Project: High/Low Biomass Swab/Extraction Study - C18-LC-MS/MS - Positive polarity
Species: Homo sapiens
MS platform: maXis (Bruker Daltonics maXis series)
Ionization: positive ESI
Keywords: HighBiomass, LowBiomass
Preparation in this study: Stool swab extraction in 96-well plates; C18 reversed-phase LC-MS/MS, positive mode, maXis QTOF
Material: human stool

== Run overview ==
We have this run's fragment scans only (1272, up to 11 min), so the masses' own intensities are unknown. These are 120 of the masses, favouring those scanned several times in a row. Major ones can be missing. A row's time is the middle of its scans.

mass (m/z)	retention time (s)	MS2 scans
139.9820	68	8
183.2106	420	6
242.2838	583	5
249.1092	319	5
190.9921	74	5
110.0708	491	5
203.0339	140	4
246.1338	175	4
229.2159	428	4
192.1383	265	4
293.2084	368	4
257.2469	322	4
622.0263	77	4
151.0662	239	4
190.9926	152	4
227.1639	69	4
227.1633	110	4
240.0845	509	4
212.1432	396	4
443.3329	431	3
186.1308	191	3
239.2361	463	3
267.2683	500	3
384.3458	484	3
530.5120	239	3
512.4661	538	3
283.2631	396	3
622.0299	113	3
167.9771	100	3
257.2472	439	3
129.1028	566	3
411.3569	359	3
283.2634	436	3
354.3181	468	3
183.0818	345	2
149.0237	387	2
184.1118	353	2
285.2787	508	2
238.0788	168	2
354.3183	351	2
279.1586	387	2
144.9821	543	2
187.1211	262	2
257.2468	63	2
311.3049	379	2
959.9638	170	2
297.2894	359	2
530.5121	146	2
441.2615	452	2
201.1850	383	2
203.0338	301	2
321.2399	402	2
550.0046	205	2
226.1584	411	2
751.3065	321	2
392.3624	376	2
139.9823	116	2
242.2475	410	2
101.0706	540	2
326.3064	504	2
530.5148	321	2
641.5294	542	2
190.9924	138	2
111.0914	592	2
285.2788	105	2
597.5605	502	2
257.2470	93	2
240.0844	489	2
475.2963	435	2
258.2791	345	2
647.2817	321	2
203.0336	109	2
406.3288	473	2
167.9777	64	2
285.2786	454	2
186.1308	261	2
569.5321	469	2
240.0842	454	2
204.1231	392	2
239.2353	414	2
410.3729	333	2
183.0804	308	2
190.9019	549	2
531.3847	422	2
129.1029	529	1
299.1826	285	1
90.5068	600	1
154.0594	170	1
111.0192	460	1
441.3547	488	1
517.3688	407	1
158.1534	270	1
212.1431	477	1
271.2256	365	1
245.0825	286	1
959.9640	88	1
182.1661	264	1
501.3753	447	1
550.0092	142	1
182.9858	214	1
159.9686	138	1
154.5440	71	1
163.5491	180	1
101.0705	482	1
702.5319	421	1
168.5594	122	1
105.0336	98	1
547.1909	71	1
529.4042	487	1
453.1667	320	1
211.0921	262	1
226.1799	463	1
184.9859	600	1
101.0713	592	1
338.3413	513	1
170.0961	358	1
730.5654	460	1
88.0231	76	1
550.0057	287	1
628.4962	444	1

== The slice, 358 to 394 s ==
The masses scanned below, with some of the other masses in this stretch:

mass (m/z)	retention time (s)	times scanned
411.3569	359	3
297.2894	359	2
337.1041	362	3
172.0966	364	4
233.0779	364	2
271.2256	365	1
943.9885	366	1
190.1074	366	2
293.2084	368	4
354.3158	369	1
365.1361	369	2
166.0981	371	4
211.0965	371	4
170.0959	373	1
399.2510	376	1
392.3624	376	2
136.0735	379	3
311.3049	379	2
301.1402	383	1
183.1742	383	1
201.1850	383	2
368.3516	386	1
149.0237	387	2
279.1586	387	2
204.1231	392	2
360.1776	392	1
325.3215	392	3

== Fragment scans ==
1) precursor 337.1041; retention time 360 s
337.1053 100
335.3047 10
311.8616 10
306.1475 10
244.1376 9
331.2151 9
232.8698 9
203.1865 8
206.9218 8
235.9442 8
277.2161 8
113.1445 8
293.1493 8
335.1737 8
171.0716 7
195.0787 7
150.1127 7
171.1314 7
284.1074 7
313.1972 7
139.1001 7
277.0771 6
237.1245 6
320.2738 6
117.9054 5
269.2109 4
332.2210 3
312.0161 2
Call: Best ion formula, uncertain: C18H18NaO5+. This ion alone may not settle the call.

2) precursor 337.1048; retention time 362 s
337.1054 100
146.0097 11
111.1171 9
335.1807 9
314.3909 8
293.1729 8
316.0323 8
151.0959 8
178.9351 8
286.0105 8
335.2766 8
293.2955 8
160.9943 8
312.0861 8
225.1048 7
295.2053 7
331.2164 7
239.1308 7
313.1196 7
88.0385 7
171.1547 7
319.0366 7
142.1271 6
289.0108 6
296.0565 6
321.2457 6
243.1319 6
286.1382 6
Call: Best ion formula, uncertain: C18H18NaO5+. This ion alone may not settle the call.

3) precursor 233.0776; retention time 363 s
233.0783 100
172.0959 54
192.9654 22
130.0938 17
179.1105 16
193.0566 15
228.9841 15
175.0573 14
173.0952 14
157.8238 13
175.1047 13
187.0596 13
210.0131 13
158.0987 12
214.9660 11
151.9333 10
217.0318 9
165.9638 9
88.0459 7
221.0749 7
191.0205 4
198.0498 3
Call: Best ion formula, uncertain: C11H14NaO4+. This ion alone may not settle the call. Some main peaks are unassigned, so the spectrum may be mixed.

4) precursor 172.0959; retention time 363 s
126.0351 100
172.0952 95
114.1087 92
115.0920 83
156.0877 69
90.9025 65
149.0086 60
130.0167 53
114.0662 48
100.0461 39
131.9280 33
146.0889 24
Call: Best ion formula, uncertain: C8H14NO3+. A better scan would help confirm this. Some main peaks are unassigned, so the spectrum may be mixed.

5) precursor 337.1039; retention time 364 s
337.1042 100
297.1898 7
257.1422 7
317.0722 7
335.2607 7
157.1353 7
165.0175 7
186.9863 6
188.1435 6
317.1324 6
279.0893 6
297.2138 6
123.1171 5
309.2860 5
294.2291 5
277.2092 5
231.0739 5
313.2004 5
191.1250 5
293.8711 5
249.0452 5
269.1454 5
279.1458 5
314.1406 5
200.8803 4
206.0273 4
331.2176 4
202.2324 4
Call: Best ion formula, uncertain: C18H18NaO5+. This ion alone may not settle the call.

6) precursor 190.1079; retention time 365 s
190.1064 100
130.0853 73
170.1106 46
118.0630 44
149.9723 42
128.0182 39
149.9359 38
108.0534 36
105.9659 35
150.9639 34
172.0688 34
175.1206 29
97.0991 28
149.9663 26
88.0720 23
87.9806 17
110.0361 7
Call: Best ion formula, uncertain: C8H16NO4+. A better scan would help confirm this. Some main peaks are unassigned, so the spectrum may be mixed.

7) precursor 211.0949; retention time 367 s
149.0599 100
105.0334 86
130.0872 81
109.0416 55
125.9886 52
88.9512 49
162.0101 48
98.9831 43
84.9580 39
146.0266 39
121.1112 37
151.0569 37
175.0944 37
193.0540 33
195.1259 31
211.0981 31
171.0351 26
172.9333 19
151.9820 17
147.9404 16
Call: Best ion formula, uncertain: C11H15O4+. A better scan would help confirm this. Some main peaks are unassigned, so the spectrum may be mixed.

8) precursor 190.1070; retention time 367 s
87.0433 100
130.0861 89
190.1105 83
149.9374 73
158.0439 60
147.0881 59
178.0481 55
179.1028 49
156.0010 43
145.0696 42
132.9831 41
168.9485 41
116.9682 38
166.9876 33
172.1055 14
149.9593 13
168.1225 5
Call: Precursor loses C2H4O2 to 130.0861. By mass alone: 87.0433 C4H7O2+. No formula scored well. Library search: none.

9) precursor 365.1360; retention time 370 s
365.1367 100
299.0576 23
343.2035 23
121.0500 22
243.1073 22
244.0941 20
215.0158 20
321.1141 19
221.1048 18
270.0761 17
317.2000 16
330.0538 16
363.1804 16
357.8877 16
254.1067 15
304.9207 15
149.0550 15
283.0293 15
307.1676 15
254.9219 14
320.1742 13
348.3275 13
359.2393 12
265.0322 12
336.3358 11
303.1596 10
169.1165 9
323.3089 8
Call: Best ion formula, uncertain: C20H22NaO5+. This ion alone may not settle the call. Some main peaks are unassigned, so the spectrum may be mixed.

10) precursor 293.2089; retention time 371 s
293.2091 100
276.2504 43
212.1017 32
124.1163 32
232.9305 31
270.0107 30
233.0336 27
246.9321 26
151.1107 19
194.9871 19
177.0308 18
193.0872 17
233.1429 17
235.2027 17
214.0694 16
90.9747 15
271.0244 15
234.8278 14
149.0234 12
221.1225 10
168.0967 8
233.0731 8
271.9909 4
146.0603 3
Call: Ion formula C16H30NaO3+; adduct and structure open. This ion alone may not settle the call. Some main peaks are unassigned, so the spectrum may be mixed.

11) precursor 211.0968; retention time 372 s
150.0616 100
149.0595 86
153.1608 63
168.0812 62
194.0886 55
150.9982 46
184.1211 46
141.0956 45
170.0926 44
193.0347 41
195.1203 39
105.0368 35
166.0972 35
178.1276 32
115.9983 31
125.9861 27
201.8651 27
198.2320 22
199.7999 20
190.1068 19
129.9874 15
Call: Best ion formula, uncertain: C11H15O4+. A better scan would help confirm this. Some main peaks are unassigned, so the spectrum may be mixed.

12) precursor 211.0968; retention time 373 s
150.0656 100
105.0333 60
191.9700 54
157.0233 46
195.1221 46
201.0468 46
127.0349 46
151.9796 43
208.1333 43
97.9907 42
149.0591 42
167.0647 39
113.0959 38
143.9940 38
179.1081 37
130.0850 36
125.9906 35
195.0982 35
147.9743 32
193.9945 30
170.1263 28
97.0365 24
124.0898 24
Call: Best ion formula, uncertain: C11H15O4+. A better scan would help confirm this. Some main peaks are unassigned, so the spectrum may be mixed.

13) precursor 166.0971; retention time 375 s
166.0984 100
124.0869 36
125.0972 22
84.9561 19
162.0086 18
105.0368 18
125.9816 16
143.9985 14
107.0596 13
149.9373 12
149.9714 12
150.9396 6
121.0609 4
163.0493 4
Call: Precursor loses C2H2O to 124.0869. No formula scored well. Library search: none.

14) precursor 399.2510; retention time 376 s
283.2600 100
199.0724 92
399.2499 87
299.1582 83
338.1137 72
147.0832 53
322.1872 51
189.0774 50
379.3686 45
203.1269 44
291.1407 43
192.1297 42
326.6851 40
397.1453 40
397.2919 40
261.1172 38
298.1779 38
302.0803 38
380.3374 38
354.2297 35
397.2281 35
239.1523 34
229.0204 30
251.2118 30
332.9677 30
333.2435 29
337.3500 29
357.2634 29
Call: Best ion formula, uncertain: C18H40O7P+. Some main peaks are unassigned, so the spectrum may be mixed.

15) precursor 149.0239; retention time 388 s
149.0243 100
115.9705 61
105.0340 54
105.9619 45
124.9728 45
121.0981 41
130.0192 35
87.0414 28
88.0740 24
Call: Best ion formula, uncertain: C8H5O3+. A better scan would help confirm this.

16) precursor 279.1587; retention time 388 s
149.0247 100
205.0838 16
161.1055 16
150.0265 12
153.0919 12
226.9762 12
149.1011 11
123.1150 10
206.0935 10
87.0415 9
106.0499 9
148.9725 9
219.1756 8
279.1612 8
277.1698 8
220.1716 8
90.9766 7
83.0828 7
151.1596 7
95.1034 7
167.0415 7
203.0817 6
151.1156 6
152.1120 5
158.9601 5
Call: [M+H]+ of C16H22O4; a weak lead is Dibutyl phthalate, CCCCOC(=O)c1ccccc1C(=O)OCCCC or something close to it. Estimated probability 0.52. Class: Benzene and substituted derivatives.
Possible structures for C16H22O4 [M+H]+ (probability):
  Dibutyl phthalate, CCCCOC(=O)c1ccccc1C(=O)OCCCC 0.32
  Butyl isobutyl phthalate, CCCCOC(=O)c1ccccc1C(=O)OCC(C)C 0.08
  Diisobutyl phthalate, CC(C)COC(=O)c1ccccc1C(=O)OCC(C)C 0.03
  not listed 0.57
Peak formulas, by exact mass:
  149.0247 C8H5O3+
  153.0919 C9H13O2+
  279.1612 C16H23O4+ precursor

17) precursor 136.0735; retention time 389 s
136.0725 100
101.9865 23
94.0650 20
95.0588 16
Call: Best ion formula, uncertain: C6H11NNaO+. A better scan would help confirm this.

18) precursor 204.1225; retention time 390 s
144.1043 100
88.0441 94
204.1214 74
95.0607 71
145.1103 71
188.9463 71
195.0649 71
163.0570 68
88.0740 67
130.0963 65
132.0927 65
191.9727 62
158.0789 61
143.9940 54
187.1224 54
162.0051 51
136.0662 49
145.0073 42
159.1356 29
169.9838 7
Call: By mass alone: 95.0607 C5H7N2+. No formula scored well. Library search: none.

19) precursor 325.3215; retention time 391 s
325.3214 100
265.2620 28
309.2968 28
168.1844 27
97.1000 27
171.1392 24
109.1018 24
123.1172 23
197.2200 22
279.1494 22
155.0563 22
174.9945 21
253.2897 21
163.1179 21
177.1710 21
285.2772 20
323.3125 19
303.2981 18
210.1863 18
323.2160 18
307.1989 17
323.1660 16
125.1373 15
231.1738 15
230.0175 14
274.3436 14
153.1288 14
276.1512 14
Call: By mass alone: 153.1288 C10H17O+, 123.1172 C9H15+, 109.1018 C8H13+, 97.1000 C7H13+. No formula scored well. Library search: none.

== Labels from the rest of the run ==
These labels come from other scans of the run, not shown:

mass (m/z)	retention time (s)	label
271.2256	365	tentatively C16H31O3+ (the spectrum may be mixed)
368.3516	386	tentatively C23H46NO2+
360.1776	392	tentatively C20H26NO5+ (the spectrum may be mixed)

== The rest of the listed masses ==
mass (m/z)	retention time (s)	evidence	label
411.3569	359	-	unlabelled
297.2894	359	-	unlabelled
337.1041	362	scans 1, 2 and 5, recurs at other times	tentatively C18H18NaO5+ (perhaps background, or a peak's tail)
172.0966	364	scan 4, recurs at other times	tentatively C8H14NO3+ (the spectrum may be mixed) (perhaps background, or a peak's tail)
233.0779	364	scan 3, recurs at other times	tentatively C11H14NaO4+ (the spectrum may be mixed) (perhaps background, or a peak's tail)
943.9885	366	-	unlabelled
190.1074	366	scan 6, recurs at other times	tentatively C8H16NO4+ (the spectrum may be mixed) (perhaps background, or a peak's tail)
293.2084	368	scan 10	probably C16H30NaO3+ (the spectrum may be mixed)
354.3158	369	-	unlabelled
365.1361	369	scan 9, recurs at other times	tentatively C20H22NaO5+ (the spectrum may be mixed) (perhaps background, or a peak's tail)
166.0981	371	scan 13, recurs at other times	unlabelled (perhaps background, or a peak's tail)
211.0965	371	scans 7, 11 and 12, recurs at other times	tentatively C11H15O4+ (the spectrum may be mixed) (perhaps background, or a peak's tail)
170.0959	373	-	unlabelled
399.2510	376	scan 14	tentatively C18H40O7P+ (the spectrum may be mixed)
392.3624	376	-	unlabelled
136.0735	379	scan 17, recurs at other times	tentatively C6H11NNaO+ (perhaps background, or a peak's tail)
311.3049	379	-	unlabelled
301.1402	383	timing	probably [M+Na]+ of the molecule that gives 279.1586 (tentatively Dibutyl phthalate or an isomer), usually a lab contaminant
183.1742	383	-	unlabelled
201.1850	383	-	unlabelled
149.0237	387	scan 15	tentatively C8H5O3+
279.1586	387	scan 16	tentatively Dibutyl phthalate or an isomer, C16H22O4 [M+H]+, usually a lab contaminant
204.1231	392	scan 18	unlabelled
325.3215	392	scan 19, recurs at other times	unlabelled (perhaps background, or a peak's tail)

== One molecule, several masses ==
- At 387 s, 2 masses probably come from one molecule, tentatively Dibutyl phthalate or an isomer (C16H22O4), usually a lab contaminant: 279.1586 [M+H]+ and 301.1402 [M+Na]+.